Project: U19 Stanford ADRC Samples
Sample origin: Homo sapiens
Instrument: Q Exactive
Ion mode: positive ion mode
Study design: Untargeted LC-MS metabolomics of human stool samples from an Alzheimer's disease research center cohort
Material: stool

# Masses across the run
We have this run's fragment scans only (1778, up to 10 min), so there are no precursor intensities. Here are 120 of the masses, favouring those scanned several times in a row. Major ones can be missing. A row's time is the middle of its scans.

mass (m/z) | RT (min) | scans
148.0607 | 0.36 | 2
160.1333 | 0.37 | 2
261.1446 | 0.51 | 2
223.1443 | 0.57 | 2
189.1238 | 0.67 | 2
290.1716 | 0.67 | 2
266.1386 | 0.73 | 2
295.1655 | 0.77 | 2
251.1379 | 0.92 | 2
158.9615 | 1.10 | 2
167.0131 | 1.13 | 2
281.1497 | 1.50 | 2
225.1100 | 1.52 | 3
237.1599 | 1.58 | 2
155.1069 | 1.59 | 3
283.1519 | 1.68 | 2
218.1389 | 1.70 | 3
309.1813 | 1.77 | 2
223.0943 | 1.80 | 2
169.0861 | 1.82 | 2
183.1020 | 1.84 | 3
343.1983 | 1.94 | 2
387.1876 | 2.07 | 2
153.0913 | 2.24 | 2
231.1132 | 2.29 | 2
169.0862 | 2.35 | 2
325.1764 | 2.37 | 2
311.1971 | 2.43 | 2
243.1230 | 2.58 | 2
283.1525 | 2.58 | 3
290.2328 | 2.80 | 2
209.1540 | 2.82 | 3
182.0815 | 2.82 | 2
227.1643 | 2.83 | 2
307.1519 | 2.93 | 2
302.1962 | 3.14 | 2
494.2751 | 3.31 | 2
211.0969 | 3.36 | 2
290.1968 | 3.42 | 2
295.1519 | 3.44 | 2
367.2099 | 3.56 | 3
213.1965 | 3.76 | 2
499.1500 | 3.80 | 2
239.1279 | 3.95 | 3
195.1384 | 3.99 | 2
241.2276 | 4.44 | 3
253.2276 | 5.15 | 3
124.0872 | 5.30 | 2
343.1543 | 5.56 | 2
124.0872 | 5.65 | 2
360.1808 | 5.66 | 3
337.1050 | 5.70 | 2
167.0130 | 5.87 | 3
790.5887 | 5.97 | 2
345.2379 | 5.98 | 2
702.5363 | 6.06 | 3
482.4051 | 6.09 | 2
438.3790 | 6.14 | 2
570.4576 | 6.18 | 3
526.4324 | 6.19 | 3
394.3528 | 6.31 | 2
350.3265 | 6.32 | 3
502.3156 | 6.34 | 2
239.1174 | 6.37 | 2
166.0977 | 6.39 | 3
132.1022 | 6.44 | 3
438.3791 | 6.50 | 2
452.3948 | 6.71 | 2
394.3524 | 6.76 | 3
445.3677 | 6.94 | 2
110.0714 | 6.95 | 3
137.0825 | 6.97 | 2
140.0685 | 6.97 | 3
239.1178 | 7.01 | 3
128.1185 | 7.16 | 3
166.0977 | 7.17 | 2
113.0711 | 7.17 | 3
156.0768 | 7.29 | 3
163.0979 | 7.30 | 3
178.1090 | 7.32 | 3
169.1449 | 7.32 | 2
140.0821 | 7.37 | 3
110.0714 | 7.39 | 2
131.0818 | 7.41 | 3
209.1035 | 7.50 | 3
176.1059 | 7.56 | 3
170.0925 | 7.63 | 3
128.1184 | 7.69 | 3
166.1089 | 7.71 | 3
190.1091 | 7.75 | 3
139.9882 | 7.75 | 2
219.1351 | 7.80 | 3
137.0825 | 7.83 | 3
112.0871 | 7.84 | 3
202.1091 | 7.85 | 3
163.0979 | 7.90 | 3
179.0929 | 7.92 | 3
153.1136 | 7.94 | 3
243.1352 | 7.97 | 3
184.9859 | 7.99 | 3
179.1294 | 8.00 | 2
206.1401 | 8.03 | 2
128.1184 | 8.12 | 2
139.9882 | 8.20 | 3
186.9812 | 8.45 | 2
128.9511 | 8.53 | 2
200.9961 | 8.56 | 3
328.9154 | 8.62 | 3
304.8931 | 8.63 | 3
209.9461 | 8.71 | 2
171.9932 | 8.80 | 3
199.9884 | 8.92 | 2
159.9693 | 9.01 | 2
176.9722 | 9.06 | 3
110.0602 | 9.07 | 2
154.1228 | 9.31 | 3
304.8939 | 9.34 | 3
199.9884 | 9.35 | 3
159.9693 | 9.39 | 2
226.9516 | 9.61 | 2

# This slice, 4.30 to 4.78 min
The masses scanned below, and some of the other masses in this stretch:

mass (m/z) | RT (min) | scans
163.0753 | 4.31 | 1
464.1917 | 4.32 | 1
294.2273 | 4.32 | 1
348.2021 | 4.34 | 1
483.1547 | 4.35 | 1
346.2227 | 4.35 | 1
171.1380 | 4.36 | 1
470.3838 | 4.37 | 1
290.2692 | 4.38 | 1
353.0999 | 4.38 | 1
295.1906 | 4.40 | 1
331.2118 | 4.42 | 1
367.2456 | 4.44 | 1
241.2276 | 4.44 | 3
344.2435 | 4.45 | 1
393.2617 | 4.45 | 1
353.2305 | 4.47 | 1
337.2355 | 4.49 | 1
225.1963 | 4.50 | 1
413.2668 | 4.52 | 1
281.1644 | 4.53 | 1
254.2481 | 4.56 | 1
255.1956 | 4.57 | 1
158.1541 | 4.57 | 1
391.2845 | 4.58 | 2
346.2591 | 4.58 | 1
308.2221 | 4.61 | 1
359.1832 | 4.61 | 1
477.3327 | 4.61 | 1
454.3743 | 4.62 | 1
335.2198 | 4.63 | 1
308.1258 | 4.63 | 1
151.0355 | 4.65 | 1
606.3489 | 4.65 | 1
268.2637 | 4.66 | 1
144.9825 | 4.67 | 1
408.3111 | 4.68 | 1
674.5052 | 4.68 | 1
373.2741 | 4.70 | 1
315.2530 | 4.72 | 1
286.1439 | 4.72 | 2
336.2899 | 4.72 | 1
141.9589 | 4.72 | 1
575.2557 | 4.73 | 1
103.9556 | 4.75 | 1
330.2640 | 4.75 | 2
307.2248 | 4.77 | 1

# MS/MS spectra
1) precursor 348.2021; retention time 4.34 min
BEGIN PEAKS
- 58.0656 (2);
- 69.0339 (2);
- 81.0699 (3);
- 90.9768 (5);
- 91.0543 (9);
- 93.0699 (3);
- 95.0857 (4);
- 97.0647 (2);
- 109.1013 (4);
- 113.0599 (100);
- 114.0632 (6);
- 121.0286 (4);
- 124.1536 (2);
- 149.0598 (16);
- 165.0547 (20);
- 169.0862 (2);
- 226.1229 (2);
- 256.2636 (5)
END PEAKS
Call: Assigned ions: 165.0547 C9H9O3+, 113.0599 C6H9O2+. [M+NH4]+ of C16H26O7, probably Tetraethylene glycol dimethacrylate, C=C(C)C(=O)OCCOCCOCCOCCOC(=O)C(=C)C. Estimated probability 0.73.
Structure candidates for C16H26O7 [M+NH4]+, most likely first:
  Tetraethylene glycol dimethacrylate, C=C(C)C(=O)OCCOCCOCCOCCOC(=O)C(=C)C 0.73
  none of these 0.27

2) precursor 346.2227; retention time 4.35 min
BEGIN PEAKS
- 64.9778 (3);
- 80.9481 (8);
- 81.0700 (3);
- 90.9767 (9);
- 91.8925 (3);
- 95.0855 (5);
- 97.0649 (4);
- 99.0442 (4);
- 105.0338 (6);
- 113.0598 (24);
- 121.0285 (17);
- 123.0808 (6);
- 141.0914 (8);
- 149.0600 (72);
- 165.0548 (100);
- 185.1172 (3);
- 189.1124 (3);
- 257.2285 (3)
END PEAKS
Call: Peaks explained: 165.0548 C9H9O3+, 149.0600 C9H9O2+. Ion formula probably C17H32NO6+. Estimated probability 0.58.

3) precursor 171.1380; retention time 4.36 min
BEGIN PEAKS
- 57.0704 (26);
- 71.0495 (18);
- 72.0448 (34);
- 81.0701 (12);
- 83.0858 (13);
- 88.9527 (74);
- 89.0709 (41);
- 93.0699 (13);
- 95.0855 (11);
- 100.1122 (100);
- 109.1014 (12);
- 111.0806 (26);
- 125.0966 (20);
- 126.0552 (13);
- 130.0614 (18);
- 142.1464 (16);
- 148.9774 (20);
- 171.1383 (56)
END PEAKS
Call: Mass differences fit C2H6O to 125.0966. Fragment formulas: 111.0806 C7H11O+, 57.0704 C4H9+. Likely formula C10H18O2 ([M+H]+, ion C10H19O2+). Some main peaks are unassigned, so the spectrum may be mixed.

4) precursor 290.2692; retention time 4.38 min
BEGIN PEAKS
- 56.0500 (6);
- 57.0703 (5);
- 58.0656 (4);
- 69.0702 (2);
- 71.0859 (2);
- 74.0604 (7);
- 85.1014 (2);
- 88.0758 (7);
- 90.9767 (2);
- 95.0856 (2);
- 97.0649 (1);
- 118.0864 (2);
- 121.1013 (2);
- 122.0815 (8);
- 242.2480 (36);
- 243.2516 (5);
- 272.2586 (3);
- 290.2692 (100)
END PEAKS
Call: Peaks explained: 242.2480 C15H32NO+, 122.0815 C4H12NO3+. Ion formula C16H36NO3+; adduct and structure open. Estimated probability 0.99.

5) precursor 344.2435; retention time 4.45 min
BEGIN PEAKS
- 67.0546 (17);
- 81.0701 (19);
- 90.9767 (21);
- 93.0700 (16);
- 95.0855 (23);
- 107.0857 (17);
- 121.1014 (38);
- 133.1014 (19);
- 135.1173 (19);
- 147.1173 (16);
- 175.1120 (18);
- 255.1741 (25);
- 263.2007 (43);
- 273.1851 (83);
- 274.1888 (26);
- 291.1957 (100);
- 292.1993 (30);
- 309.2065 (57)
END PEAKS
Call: Assigned product ions: 309.2065 C18H29O4+, 291.1957 C18H27O3+, 273.1851 C18H25O2+, 263.2007 C17H27O2+. Likely formula C18H30O5 ([M+NH4]+, ion C18H34NO5+). Estimated probability 0.96.

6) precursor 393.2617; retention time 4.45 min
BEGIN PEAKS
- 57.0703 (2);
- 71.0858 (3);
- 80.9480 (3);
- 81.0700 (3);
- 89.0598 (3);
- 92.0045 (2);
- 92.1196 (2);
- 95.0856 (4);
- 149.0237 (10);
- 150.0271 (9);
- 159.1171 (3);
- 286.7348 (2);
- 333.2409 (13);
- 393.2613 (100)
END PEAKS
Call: Likely formula C21H38O5 ([M+Na]+, ion C21H38NaO5+). Estimated probability 0.93.

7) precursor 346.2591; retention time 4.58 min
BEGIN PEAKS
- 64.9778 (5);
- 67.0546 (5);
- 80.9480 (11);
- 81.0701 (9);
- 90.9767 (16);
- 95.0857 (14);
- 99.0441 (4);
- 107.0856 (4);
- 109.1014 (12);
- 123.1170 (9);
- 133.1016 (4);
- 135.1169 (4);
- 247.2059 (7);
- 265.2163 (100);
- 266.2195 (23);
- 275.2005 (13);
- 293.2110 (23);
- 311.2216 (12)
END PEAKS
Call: Fragment formulas: 293.2110 C18H29O3+, 265.2163 C17H29O2+, 95.0857 C7H11+. Likely formula C18H32O5 ([M+NH4]+, ion C18H36NO5+). Estimated probability 0.96.

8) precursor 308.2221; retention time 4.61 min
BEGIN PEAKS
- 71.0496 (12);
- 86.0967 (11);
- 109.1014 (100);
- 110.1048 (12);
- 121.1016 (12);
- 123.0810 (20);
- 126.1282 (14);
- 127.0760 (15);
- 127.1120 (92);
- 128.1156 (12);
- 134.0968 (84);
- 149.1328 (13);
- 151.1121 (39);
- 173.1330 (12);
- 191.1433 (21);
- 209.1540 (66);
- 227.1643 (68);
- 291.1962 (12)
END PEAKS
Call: Assigned product ions: 134.0968 C9H12N+, 127.1120 C8H15O+, 109.1014 C8H13+. Ion formula C18H30NO3+; adduct and structure open. Estimated probability 0.99.

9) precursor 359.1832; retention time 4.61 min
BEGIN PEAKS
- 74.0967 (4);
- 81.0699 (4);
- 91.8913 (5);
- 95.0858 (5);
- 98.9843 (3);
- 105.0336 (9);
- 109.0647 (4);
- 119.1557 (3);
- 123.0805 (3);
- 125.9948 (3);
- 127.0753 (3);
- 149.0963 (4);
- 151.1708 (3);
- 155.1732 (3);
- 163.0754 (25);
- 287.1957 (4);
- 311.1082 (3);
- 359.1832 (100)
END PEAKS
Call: Likely formula C19H28O5 ([M+Na]+, ion C19H28NaO5+). Another ion of the same compound would help confirm this. Estimated probability 0.74.

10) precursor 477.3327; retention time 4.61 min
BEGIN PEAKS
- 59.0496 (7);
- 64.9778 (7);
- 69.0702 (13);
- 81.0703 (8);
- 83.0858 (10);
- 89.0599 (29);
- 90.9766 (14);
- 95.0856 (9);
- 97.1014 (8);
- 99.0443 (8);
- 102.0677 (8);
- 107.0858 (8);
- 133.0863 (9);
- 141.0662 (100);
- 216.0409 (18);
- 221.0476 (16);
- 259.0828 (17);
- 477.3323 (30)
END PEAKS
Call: Assigned ions: 141.0662 C6H9N2O2+, 83.0858 C6H11+, 69.0702 C5H9+. Ion formula probably C27H45N2O5+. Estimated probability 0.58.
Structure candidates for C27H44N2O5 [M+H]+, most likely first:
  CC(C)CCCC(C)C1CCC2C3CC([N+](=O)[O-])=C4CC(O[N+](=O)[O-])CCC4(C)C3CCC12C 0.10
  none of these 0.90

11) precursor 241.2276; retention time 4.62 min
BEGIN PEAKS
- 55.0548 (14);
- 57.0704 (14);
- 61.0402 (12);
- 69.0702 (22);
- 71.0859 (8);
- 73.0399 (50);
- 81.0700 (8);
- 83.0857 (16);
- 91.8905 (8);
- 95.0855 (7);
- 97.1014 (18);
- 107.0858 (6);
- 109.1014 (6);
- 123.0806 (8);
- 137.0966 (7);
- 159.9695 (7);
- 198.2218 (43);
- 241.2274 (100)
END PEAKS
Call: Mass differences fit HNCO to 198.2218. Fragment formulas: 198.2218 C13H28N+, 73.0399 C2H5N2O+, 69.0702 C5H9+. Likely formula C14H28N2O ([M+H]+, ion C14H29N2O+). Estimated probability 0.87.
Structure candidates for C14H28N2O [M+H]+, most likely first:
  5,5-dipentyl-1,3-diazinan-2-one, CCCCCC1(CCCCC)CNC(=O)NC1 0.08
  4-undecylimidazolidin-2-one, CCCCCCCCCCCC1CNC(=O)N1 0.08
  none of these 0.84

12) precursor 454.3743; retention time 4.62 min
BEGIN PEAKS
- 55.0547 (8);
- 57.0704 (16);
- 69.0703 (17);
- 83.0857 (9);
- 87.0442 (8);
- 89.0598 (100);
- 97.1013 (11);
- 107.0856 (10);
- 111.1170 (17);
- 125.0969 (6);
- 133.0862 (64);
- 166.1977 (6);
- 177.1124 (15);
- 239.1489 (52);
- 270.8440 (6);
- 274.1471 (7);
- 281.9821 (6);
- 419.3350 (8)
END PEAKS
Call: Fragment formulas: 239.1489 C10H23O6+, 133.0862 C6H13O3+, 111.1170 C8H15+, 89.0598 C4H9O2+, 69.0703 C5H9+, 57.0704 C4H9+. Tentatively CCCCCCCCCCCOCCOCCOCCOCCOCCOCCO or a related isomer (C23H48O7, [M+NH4]+). Estimated probability 0.52.

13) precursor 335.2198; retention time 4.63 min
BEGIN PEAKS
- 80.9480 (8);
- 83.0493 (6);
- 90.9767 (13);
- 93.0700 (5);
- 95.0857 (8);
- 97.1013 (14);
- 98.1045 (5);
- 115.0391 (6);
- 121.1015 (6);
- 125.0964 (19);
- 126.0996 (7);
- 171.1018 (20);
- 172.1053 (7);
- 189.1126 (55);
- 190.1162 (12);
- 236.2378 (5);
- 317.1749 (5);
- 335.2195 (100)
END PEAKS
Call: Ion formula probably C18H32NaO4+. A better scan would help confirm this. Estimated probability 0.70.

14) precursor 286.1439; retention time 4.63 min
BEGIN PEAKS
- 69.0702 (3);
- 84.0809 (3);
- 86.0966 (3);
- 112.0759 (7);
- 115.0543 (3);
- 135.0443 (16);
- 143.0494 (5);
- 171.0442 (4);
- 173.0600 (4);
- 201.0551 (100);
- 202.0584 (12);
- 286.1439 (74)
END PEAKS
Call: Fragments: 201.0551 C12H9O3+, 135.0443 C8H7O2+, 112.0759 C6H10NO+. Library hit: Piperine; C17H19NO3; [M+H]+; O=C(C=CC=Cc1ccc2c(c1)OCO2)N1CCCCC1.

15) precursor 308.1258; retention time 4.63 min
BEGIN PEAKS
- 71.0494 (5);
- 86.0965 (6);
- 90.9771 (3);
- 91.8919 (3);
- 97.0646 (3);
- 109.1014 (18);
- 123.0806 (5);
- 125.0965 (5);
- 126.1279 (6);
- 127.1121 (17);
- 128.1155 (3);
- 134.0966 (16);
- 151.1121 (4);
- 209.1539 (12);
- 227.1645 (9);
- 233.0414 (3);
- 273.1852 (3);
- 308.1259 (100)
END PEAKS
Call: Ion formula probably C17H19NNaO3+. A better scan would help confirm this. Estimated probability 0.79.

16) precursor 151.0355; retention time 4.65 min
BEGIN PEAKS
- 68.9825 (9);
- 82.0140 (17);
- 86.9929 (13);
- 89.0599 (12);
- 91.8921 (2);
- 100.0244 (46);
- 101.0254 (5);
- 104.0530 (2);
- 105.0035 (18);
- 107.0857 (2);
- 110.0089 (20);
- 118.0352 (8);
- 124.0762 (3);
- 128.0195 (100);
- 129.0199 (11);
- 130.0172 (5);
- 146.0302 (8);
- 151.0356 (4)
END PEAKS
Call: Likely magnesium adduct ion: MgC5H7N2O2+. Estimated probability 0.79.

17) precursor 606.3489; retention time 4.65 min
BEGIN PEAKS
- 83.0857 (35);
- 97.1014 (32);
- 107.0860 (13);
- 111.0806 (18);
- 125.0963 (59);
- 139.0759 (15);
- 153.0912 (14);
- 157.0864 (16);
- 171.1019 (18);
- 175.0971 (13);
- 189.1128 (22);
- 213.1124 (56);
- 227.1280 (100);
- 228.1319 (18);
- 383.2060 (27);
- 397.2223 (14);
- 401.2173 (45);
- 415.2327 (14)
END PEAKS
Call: Fragment formulas: 401.2173 C20H33O8+, 227.1280 C12H19O4+, 213.1124 C11H17O4+, 125.0963 C8H13O+, 97.1014 C7H13+, 83.0857 C6H11+. Ion formula probably C29H52NO12+.

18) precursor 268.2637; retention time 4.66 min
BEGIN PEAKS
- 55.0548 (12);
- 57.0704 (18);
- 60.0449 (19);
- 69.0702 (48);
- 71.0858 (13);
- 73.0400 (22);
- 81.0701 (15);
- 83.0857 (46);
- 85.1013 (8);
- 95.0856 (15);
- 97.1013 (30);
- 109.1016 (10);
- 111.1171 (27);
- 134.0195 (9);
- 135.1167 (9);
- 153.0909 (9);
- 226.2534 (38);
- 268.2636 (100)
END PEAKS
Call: Mass differences fit C2H2O to 226.2534. Ion formula C17H34NO+; adduct and structure open. A better scan would help confirm this. Estimated probability 0.98.
Structure candidates for C17H33NO [M+H]+, most likely first:
  N-[(E)-pentadec-2-enyl]acetamide, CCCCCCCCCCCCC=CCNC(C)=O 0.11
  none of these 0.89

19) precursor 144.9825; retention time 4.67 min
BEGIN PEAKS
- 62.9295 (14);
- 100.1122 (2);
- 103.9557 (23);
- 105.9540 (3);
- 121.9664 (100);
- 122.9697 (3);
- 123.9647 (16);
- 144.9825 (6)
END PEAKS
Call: Reads as inorganic or metal-containing ion. Estimated probability 0.80.

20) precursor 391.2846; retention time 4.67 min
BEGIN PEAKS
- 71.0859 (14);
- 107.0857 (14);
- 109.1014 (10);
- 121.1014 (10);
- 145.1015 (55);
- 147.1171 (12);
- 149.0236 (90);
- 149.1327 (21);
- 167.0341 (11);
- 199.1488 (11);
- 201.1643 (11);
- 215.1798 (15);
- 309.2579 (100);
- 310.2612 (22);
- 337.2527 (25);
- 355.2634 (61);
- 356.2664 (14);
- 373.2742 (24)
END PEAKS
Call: Peaks explained: 355.2634 C24H35O2+, 337.2527 C24H33O+, 309.2579 C23H33+, 145.1015 C11H13+. Putatively 12-Ketolithocholic acid (C24H38O4, [M+H]+): CC(CCC(=O)O)C1CCC2C3CCC4CC(O)CCC4(C)C3CC(=O)C12C

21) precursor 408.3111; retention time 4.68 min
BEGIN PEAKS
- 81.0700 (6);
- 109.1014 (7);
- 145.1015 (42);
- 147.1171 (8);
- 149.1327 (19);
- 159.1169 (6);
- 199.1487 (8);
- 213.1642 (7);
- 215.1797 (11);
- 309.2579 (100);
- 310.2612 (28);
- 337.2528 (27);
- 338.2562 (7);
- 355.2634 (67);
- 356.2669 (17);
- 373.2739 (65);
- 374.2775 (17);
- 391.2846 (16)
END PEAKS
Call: Assigned product ions: 373.2739 C24H37O3+, 355.2634 C24H35O2+, 337.2528 C24H33O+, 309.2579 C23H33+, 149.1327 C11H17+, 145.1015 C11H13+. [M+NH4]+ of C24H38O4. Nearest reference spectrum 12-Ketolithocholic acid, C12CCC3CC(O)CCC3(C)C1CC(=O)C1(C)C(C(C)CCC(=O)O)CCC21; the fit is partial, so an isomer is as likely.

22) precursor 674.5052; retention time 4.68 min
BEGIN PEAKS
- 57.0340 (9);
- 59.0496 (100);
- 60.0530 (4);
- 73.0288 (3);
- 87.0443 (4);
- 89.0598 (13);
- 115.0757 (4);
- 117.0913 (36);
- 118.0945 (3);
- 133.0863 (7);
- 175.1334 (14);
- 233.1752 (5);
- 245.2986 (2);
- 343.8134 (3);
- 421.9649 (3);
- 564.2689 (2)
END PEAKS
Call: Assigned ions: 117.0913 C6H13O2+, 59.0496 C3H7O+. PPG (11), CC(O)COC(C)COC(C)COC(C)COC(C)COC(C)COC(C)COC(C)COC(C)COC(C)COC(C)CO; C33H68O12, [M+NH4]+. No standard was run. Estimated probability 0.92.
Structure candidates for C33H68O12 [M+NH4]+, most likely first:
  PPG (11), CC(O)COC(C)COC(C)COC(C)COC(C)COC(C)COC(C)COC(C)COC(C)COC(C)COC(C)CO 0.92
  none of these 0.08

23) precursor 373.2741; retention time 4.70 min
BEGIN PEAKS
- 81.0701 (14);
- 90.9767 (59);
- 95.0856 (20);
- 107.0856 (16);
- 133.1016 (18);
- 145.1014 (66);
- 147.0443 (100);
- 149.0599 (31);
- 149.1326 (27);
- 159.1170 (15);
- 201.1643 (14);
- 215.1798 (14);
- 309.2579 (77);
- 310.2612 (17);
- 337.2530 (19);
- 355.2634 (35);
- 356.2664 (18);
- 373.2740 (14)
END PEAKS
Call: Elutes with scan 21, and the two masses fit one molecule, C24H38O4, as [M+NH4]+ there and [M+H-H2O]+ here. The ion is then C24H37O3+.

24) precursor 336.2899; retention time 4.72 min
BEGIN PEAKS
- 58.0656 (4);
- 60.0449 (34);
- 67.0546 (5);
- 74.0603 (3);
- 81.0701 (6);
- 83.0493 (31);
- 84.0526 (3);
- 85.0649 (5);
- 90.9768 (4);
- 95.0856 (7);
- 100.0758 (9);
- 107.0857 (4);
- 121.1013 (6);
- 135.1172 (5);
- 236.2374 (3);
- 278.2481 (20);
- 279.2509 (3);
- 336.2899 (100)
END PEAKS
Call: Assigned product ions: 83.0493 C5H7O+, 60.0449 C2H6NO+. Ion formula C21H38NO2+; adduct and structure open. Estimated probability 0.99.

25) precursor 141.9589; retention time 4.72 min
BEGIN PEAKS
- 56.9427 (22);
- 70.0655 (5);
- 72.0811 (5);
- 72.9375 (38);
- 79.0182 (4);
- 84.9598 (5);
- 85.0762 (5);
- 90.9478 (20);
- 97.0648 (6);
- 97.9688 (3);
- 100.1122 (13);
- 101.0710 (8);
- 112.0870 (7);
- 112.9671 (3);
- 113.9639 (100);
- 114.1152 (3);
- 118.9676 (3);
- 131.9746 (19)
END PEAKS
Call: Reads as inorganic or metal-containing ion. Estimated probability 0.80.

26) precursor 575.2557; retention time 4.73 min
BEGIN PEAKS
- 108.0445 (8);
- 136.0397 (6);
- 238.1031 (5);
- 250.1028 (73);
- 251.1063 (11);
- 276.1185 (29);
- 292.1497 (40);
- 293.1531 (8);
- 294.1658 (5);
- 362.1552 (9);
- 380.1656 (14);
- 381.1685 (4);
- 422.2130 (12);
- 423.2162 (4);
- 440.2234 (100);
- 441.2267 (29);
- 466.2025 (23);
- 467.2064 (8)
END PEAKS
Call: Fragment formulas: 292.1497 C20H19FN+, 276.1185 C19H15FN+, 250.1028 C17H13FN+, 108.0445 C6H6NO+. C33H35FN2O6, [M+H]+: para-Hydroxyatorvastatin or an isomer (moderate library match). CC(C)c1c(C(=O)Nc2ccc(O)cc2)c(-c2ccccc2)c(-c2ccc(F)cc2)n1CCC(O)CC(O)CC(=O)O The isomer ortho-Hydroxyatorvastatin (CC(C)c1c(C(=O)Nc2ccccc2O)c(-c2ccccc2)c(-c2ccc(F)cc2)n1CCC(O)CC(O)CC(=O)O) fits about as well.

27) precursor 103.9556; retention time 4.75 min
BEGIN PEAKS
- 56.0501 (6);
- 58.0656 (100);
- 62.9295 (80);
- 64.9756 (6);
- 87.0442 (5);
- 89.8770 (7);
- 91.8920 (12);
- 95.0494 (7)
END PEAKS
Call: Unassigned.

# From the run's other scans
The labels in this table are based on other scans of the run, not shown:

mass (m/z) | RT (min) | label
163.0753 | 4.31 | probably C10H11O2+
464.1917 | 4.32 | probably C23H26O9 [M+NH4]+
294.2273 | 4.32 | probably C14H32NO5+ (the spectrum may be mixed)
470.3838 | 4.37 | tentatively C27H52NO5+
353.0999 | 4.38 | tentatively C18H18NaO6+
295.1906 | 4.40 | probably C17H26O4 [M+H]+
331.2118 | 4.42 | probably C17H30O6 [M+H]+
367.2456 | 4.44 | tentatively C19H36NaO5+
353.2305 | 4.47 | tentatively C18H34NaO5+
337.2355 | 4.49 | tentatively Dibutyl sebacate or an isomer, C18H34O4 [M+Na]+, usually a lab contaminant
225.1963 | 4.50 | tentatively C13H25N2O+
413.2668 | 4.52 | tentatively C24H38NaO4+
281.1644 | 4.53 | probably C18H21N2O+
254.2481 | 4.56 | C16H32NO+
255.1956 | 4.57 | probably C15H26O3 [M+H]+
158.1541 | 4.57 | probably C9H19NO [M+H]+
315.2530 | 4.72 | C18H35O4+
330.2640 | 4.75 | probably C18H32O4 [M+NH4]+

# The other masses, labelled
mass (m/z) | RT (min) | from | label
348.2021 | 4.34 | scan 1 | likely Tetraethylene glycol dimethacrylate, C16H26O7 [M+NH4]+, usually a lab contaminant
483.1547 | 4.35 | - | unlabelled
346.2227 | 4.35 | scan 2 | tentatively C17H32NO6+
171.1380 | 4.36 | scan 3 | probably C10H18O2 [M+H]+ (the spectrum may be mixed)
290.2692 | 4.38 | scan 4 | C16H36NO3+
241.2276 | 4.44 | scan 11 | probably C14H28N2O [M+H]+
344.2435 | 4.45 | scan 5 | probably C18H30O5 [M+NH4]+
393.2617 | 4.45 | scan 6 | probably C21H38O5 [M+Na]+
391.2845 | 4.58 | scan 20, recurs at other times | putatively 12-Ketolithocholic acid, C24H38O4 [M+H]+ (perhaps background, or a peak's tail)
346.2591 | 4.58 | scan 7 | probably C18H32O5 [M+NH4]+
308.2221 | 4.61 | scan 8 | C18H30NO3+
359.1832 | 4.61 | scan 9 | probably C19H28O5 [M+Na]+
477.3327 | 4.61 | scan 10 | tentatively C27H45N2O5+
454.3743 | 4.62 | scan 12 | tentatively CCCCCCCCCCCOCCOCCOCCOCCOCCOCCO or an isomer, C23H48O7 [M+NH4]+, usually a lab contaminant
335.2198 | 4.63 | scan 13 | tentatively C18H32NaO4+
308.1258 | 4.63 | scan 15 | tentatively C17H19NNaO3+
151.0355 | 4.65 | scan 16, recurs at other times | probably a magnesium adduct ion (perhaps background, or a peak's tail)
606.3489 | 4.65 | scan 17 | tentatively C29H52NO12+
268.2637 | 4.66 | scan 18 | probably C17H34NO+
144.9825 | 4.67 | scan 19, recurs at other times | probably an inorganic or metal-containing ion (perhaps background, or a peak's tail)
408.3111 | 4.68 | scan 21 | tentatively 12-Ketolithocholic acid or an isomer, C24H38O4 [M+NH4]+
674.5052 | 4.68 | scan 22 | PPG (11), C33H68O12 [M+NH4]+, usually a lab contaminant
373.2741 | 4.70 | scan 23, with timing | probably [M+H-H2O]+ of the molecule that gives 408.3111 (tentatively 12-Ketolithocholic acid or an isomer)
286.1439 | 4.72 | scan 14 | putatively Piperine, C17H19NO3 [M+H]+
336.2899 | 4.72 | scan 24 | C21H38NO2+
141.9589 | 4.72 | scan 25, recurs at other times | probably an inorganic or metal-containing ion (perhaps background, or a peak's tail)
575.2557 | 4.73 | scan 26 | tentatively para-Hydroxyatorvastatin or an isomer, C33H35FN2O6 [M+H]+
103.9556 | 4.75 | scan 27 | unlabelled
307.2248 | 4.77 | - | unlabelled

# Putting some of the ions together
- At 4.68 min, 2 masses probably come from one molecule, tentatively 12-Ketolithocholic acid or an isomer (C24H38O4): 408.3111 [M+NH4]+ and 373.2741 [M+H-H2O]+.